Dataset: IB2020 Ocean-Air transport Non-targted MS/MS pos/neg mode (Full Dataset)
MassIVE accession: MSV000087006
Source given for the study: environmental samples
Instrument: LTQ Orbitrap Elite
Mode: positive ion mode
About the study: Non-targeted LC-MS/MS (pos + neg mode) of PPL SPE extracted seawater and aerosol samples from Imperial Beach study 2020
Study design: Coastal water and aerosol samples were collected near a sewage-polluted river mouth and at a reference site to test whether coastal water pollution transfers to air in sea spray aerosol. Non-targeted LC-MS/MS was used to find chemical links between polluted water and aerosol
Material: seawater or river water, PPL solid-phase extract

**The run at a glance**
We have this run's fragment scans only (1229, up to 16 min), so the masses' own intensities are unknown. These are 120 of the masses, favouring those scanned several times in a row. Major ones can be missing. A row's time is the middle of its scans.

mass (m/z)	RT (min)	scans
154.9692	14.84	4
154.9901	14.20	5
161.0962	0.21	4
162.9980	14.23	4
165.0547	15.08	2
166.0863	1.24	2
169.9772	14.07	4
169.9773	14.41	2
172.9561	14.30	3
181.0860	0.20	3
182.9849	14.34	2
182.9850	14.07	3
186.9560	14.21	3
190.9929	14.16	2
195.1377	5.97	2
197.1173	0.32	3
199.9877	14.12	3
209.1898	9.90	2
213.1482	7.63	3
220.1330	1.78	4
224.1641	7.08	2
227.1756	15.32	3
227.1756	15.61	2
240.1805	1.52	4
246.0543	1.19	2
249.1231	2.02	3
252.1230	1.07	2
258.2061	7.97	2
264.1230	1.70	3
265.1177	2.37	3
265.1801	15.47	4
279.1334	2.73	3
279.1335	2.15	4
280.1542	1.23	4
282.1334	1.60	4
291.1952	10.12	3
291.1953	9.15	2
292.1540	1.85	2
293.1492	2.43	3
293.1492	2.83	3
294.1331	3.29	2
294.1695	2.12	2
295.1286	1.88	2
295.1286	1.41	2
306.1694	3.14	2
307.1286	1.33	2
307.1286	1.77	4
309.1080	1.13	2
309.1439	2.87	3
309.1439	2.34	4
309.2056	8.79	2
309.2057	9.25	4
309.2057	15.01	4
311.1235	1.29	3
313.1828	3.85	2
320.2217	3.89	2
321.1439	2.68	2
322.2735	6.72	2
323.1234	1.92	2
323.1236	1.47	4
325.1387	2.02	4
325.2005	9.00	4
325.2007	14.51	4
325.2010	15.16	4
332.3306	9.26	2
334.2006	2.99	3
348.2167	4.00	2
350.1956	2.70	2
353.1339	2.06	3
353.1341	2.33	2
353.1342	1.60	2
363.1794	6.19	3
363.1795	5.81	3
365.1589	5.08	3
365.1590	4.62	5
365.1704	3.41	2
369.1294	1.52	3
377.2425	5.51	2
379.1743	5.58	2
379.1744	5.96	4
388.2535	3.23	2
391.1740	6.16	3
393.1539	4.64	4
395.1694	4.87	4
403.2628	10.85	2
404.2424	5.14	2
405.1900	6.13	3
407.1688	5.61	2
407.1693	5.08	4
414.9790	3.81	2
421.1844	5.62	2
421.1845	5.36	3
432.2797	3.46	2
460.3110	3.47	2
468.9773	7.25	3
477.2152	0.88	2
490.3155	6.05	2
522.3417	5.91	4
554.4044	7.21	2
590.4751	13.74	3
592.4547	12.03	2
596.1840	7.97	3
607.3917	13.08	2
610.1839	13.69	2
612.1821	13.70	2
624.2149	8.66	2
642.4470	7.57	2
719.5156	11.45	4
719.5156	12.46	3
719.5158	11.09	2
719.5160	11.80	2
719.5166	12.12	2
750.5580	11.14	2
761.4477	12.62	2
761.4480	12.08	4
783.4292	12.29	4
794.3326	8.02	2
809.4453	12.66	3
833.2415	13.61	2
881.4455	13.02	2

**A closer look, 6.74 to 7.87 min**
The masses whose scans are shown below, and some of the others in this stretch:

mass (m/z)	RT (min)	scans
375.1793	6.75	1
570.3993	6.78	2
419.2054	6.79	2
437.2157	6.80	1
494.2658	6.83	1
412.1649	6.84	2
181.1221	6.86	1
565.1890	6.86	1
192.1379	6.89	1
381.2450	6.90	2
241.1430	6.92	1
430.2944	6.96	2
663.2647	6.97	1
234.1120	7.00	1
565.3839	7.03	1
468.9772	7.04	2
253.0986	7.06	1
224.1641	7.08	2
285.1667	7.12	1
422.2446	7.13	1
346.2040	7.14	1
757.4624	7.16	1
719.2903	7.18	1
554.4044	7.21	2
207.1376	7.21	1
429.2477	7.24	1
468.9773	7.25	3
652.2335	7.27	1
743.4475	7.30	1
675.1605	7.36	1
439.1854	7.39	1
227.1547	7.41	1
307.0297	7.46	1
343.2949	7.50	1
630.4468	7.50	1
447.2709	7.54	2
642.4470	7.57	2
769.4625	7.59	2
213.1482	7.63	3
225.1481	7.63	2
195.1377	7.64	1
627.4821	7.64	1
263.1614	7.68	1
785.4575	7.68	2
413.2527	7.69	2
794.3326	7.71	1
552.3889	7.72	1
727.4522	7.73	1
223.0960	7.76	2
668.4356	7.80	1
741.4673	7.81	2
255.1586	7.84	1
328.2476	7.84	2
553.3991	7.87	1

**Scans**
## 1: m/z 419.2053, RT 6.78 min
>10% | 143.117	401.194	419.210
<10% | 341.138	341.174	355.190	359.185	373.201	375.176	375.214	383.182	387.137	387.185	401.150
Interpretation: Neutral losses: H2O to 401.194, 2 H2O to 383.182, CO2 to 375.214. Low-mass fragments fit 143.117 C7H15N2O+.

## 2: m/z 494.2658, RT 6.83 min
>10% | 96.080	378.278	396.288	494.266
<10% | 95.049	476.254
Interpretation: Neutral losses: H3PO4 to 396.288. Low-mass fragments fit 96.080 C6H10N+, 95.049 C6H7O+.

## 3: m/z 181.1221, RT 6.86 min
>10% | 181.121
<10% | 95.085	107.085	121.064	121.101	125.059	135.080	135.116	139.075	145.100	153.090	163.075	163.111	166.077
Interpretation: Likely Dihydroactinidiolide, CC1(C)CCCC2(C)OC(=O)C=C12 (C11H16O2, [M+H]+).
Ranked candidates for C11H16O2 [M+H]+: Dihydroactinidiolide, CC1(C)CCCC2(C)OC(=O)C=C12 (81%); other (19%)
Peaks: 95.085 C7H11+ (loss of C4H6O2); 107.085 C8H11+ (loss of C3H6O2); 121.064 C8H9O+ (loss of C3H8O); 121.101 C9H13+ (loss of C2H4O2); 125.059 C7H9O2+ (loss of C4H8); 135.080 C9H11O+ (loss of C2H6O); 135.116 C10H15+ (loss of CH2O2); 139.075 C8H11O2+ (loss of C3H6); 145.100 C11H13+ (loss of 2 H2O); 153.090 C9H13O2+ (loss of C2H4); 163.111 C11H15O+ (loss of H2O); 181.121 C11H17O2+ (precursor)

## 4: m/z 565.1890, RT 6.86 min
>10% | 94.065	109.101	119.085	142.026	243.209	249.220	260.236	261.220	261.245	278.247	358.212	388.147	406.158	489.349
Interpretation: Low-mass fragments fit 119.085 C9H11+, 109.101 C8H13+, 94.065 C6H8N+.

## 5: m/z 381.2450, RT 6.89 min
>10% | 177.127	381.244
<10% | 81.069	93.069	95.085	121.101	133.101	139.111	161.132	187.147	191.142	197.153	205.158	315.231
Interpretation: Tentative formulas, best first: C22H37O3S+ 0.51. Assuming C22H37O3S+: fragments: 315.231 C21H31O2+, 205.158 C14H21O+, 197.153 C12H21O2+, 191.142 C13H19O+, 187.147 C14H19+, 177.127 C12H17O+, 161.132 C12H17+, 139.111 C9H15O+, 133.101 C10H13+, 121.101 C9H13+, 95.085 C7H11+, 93.069 C7H9+, 81.069 C6H9+.

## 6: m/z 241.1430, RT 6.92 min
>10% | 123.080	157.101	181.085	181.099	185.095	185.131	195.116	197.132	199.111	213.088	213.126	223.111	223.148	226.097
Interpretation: Composition C13H21O4+; not identified further. A better scan would help confirm this.

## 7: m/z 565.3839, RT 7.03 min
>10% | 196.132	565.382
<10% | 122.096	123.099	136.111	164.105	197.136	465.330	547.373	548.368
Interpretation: Neutral losses: H2O to 547.373. Low-mass fragments fit 136.111 C9H14N+, 122.096 C8H12N+.

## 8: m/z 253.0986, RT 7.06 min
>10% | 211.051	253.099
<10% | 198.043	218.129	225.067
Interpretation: Best ion formula, uncertain: C14H18ClO2+.
Peaks: 211.051 C11H12ClO2+ (loss of C3H6); 225.067 C12H14ClO2+ (loss of C2H4); 253.099 C14H18ClO2+ (precursor)

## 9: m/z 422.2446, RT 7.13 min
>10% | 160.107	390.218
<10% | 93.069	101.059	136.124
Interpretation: Neutral losses: CH4O to 390.218. Low-mass fragments fit 160.107 C6H14N3O2+, 93.069 C7H9+.

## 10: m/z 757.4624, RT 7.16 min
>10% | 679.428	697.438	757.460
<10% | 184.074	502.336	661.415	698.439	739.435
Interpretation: Best ion formula, uncertain: C42H65N2O10+. A better scan would help confirm this.
Peaks: 502.336 C26H48NO8+; 679.428 C40H59N2O7+ (loss of C2H6O3); 697.438 C40H61N2O8+ (loss of C2H4O2); 757.460 C42H65N2O10+ (precursor)

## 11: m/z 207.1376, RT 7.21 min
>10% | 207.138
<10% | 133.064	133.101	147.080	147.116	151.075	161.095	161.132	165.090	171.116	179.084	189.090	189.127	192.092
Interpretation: Composition C13H19O2+; not identified further.
Peaks: 133.064 C9H9O+ (loss of C4H10O); 133.101 C10H13+ (loss of C3H6O2); 147.080 C10H11O+ (loss of C3H8O); 147.116 C11H15+ (loss of C2H4O2); 151.075 C9H11O2+ (loss of C4H8); 161.095 C11H13O+ (loss of C2H6O); 161.132 C12H17+ (loss of CH2O2); 165.090 C10H13O2+ (loss of C3H6); 171.116 C13H15+ (loss of 2 H2O); 189.127 C13H17O+ (loss of H2O); 207.138 C13H19O2+ (precursor)

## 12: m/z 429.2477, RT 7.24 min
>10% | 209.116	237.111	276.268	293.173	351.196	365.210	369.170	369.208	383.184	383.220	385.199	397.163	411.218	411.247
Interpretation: Best ion formula, uncertain: C22H37O8+. A better scan would help confirm this.

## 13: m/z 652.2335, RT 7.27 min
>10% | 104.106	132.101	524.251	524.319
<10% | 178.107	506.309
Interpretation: Low-mass fragments fit 132.101 C6H14NO2+, 104.106 C5H14NO+. Often a marker: 104.106 (choline); isomers are possible.

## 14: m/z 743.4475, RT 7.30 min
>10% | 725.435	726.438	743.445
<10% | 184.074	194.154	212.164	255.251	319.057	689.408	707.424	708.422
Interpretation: Best ion formula, uncertain: C41H63N2O10+.
Peaks: 194.154 C12H20NO+; 212.164 C12H22NO2+; 707.424 C41H59N2O8+ (loss of 2 H2O); 725.435 C41H61N2O9+ (loss of H2O); 743.445 C41H63N2O10+ (precursor)

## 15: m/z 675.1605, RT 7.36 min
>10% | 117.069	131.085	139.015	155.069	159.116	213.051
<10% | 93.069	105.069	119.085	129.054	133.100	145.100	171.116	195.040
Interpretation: Low-mass fragments fit 171.116 C13H15+, 159.116 C12H15+, 155.069 C8H11O3+, 145.100 C11H13+, 133.100 C10H13+, 131.085 C10H11+, 129.054 C6H9O3+, 119.085 C9H11+, 117.069 C9H9+, 105.069 C8H9+, 93.069 C7H9+.

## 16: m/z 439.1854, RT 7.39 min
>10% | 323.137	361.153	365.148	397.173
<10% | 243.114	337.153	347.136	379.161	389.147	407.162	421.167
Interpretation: C24H27N2O6+; most likely C24H26N2O6 as [M+H]+. No structure assigned.
Peaks: 323.137 C19H19N2O3+; 337.153 C20H21N2O3+; 361.153 C22H21N2O3+ (loss of C2H6O3); 365.148 C21H21N2O4+ (loss of C3H6O2); 389.147 C23H21N2O4+; 397.173 C22H25N2O5+ (loss of C2H2O)

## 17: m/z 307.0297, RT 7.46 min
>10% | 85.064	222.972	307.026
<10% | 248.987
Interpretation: Tentative formulas, best first: C14H12ClN2O2S+ 0.74; C11H15O6S2+ 0.23. Top candidate: [M+H]+ of C14H11ClN2O2S. Assuming C14H12ClN2O2S+: fragment formulas: 248.987 C11H6ClN2OS+, 222.972 C9H4ClN2OS+.

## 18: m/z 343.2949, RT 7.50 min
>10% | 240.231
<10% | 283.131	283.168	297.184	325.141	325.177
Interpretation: Composition C19H39N2O3+; not identified further. A better scan would help confirm this.
Peaks: 240.231 C15H30NO+

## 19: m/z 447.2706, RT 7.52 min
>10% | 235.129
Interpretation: Composition C24H40NaO6+; not identified further.
Peaks: 235.129 C12H20NaO3+

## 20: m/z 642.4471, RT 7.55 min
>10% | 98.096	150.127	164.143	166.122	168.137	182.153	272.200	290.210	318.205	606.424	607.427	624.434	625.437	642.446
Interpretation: C37H60N3O6+; most likely C37H59N3O6 as [M+H]+. No structure assigned.
Peaks: 98.096 C6H12N+; 150.127 C10H16N+; 164.143 C11H18N+; 166.122 C10H16NO+; 168.137 C10H18NO+; 182.153 C11H20NO+; 272.200 C18H26NO+; 290.210 C18H28NO2+; 318.205 C19H28NO3+; 606.424 C37H56N3O4+ (loss of 2 H2O); 624.434 C37H58N3O5+ (loss of H2O); 642.446 C37H60N3O6+ (precursor)

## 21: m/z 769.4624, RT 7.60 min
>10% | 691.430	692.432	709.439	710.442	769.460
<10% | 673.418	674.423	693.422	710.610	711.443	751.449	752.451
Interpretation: Neutral losses: H2O to 751.449, C2H4O2 to 709.439.

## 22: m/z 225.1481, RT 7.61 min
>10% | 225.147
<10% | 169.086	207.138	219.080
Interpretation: C13H21O3+; most likely C13H20O3 as [M+H]+. No structure assigned.
Ranked candidates for C13H20O3 [M+H]+: CC1(C)COC2(CC3CC(=O)CC3C2)OC1 (27%); CCC(=O)C(C)C1=C(C)C(=O)C(C)C(C)O1 (8%); other (65%)
Peaks: 169.086 C9H13O3+ (loss of C4H8); 207.138 C13H19O2+ (loss of H2O); 225.147 C13H21O3+ (precursor)

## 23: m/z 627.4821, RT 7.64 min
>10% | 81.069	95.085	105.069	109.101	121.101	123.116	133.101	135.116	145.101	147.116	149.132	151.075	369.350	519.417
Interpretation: C36H67O8+; most likely C36H66O8 as [M+H]+. No structure assigned.
Peaks: 81.069 C6H9+; 95.085 C7H11+; 105.069 C8H9+; 109.101 C8H13+; 121.101 C9H13+; 123.116 C9H15+; 133.101 C10H13+; 135.116 C10H15+; 145.101 C11H13+; 147.116 C11H15+; 149.132 C11H17+; 151.075 C9H11O2+

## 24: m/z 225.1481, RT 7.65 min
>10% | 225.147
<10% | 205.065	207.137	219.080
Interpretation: Best ion formula, uncertain: C13H21O3+.

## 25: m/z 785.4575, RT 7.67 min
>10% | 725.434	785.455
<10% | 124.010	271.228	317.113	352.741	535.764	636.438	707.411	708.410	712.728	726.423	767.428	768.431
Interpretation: Neutral losses: C2H4O2 to 725.434, C6H6 to 707.411.

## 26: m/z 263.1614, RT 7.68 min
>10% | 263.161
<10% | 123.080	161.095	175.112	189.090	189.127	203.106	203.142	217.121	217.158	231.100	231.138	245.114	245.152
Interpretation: Low-mass fragments fit 123.080 C8H11O+.

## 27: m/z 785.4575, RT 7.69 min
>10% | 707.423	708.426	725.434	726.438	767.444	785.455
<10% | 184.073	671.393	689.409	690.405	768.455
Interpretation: Neutral losses: H2O to 767.444, C2H4O2 to 725.434.

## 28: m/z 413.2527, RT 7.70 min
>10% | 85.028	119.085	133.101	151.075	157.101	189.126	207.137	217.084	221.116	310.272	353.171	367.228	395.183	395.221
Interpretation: Best ion formula, uncertain: C22H37O7+.
Ranked candidates for C22H36O7 [M+H]+: Grayanotoxin I, CC(=O)OC1C2CCC3C(C)(O)C4CC(O)C(C)(C)C4(O)C(O)CC13CC2(C)O (15%); other (85%)
Peaks: 85.028 C4H5O2+; 119.085 C9H11+; 133.101 C10H13+; 151.075 C9H11O2+; 157.101 C12H13+; 189.126 C13H17O+; 207.137 C13H19O2+; 217.084 C13H13O3+; 221.116 C13H17O3+

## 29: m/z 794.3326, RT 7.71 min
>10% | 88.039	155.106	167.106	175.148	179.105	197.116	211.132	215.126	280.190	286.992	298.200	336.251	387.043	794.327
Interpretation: Low-mass fragments fit 155.106 C9H15O2+, 88.039 C3H6NO2+.

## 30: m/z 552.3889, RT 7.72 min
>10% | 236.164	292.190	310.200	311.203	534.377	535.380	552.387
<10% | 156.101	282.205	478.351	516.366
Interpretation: Best ion formula, uncertain: C31H54NO7+.
Peaks: 156.101 C8H14NO2+; 236.164 C14H22NO2+; 282.205 C16H28NO3+; 292.190 C17H26NO3+; 310.200 C17H28NO4+; 478.351 C28H48NO5+ (loss of C3H6O2); 516.366 C31H50NO5+ (loss of 2 H2O); 534.377 C31H52NO6+ (loss of H2O); 552.387 C31H54NO7+ (precursor)

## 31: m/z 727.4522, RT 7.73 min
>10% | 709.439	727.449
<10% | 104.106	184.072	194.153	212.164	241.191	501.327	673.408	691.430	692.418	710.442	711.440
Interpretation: Neutral losses: H2O to 709.439, 2 H2O to 691.430. Low-mass fragments fit 104.106 C5H14NO+.

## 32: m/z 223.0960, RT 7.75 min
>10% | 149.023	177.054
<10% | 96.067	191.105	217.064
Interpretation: [M+H]+ of C12H14O4; best candidate, uncertain: Diethyl phthalate, CCOC(=O)c1ccccc1C(=O)OCC.
Ranked candidates for C12H14O4 [M+H]+: Diethyl phthalate, CCOC(=O)c1ccccc1C(=O)OCC (63%); other (37%)
Peaks: 149.023 C8H5O3+ (loss of C4H10O); 177.054 C10H9O3+ (loss of C2H6O)

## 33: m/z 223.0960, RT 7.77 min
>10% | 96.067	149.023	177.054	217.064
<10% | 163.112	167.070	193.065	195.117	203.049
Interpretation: [M+H]+ of C12H14O4; best candidate, uncertain: Diethyl phthalate, CCOC(=O)c1ccccc1C(=O)OCC.
Ranked candidates for C12H14O4 [M+H]+: Diethyl phthalate, CCOC(=O)c1ccccc1C(=O)OCC (62%); other (38%)
Peaks: 149.023 C8H5O3+ (loss of C4H10O); 167.070 C9H11O3+ (loss of C3H4O); 177.054 C10H9O3+ (loss of C2H6O)

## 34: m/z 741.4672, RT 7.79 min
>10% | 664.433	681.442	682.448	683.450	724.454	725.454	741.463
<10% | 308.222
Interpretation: Best ion formula, uncertain: C45H66NaO7+. A better scan would help confirm this. Some main peaks are unassigned, so the spectrum may be mixed.

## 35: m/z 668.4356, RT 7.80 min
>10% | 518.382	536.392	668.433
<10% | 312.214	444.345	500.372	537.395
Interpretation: Best ion formula, uncertain: C36H62NO10+. A better scan would help confirm this.
Peaks: 312.214 C17H30NO4+; 444.345 C28H46NO3+; 500.372 C31H50NO4+; 518.382 C31H52NO5+; 536.392 C31H54NO6+; 668.433 C36H62NO10+ (precursor)

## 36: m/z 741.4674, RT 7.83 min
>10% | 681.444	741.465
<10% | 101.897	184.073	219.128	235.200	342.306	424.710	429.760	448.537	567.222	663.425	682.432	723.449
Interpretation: Best ion formula, uncertain: C45H66NaO7+. A better scan would help confirm this.
Peaks: 663.425 C41H59O7+ (loss of C4H7Na); 681.444 C43H62NaO5+ (loss of C2H4O2); 741.465 C45H66NaO7+ (precursor)

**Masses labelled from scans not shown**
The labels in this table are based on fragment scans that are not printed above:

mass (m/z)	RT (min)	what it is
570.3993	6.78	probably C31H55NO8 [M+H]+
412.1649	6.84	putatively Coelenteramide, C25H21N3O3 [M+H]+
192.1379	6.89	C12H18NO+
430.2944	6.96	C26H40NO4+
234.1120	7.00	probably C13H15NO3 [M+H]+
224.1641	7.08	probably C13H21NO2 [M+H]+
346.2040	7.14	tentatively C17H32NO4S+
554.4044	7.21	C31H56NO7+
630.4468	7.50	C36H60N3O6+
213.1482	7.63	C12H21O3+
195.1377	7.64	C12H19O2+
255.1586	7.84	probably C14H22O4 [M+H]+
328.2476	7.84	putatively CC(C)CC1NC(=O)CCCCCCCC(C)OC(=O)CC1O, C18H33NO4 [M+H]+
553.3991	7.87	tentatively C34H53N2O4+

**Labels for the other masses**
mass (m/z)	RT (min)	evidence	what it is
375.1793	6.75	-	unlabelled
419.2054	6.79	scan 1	unlabelled
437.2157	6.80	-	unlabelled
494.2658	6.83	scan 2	unlabelled
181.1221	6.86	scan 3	likely Dihydroactinidiolide, C11H16O2 [M+H]+
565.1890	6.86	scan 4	unlabelled
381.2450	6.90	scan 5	unlabelled
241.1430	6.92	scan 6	probably C13H21O4+
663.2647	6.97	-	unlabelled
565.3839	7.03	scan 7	unlabelled
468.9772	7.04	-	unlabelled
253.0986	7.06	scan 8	tentatively C14H18ClO2+
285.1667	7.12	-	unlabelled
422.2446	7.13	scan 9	unlabelled
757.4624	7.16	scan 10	tentatively C42H65N2O10+
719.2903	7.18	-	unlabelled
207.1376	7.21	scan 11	C13H19O2+
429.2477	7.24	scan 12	tentatively C22H37O8+
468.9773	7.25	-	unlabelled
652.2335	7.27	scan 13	unlabelled
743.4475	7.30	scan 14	tentatively C41H63N2O10+
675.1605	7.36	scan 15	unlabelled
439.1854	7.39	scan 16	probably C24H26N2O6 [M+H]+
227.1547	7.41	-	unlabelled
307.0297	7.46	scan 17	unlabelled
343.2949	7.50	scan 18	probably C19H39N2O3+
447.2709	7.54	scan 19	C24H40NaO6+
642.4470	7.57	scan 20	probably C37H59N3O6 [M+H]+
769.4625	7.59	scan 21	unlabelled
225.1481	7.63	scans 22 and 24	probably C13H20O3 [M+H]+
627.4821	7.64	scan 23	probably C36H66O8 [M+H]+
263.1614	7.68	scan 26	unlabelled
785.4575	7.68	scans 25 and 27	unlabelled
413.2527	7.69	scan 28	tentatively C22H37O7+
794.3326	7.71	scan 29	unlabelled
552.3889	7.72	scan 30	tentatively C31H54NO7+
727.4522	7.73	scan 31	unlabelled
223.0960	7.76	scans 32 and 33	tentatively Diethyl phthalate, C12H14O4 [M+H]+, usually a lab contaminant
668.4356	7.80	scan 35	tentatively C36H62NO10+
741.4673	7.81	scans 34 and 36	tentatively C45H66NaO7+ (the spectrum may be mixed)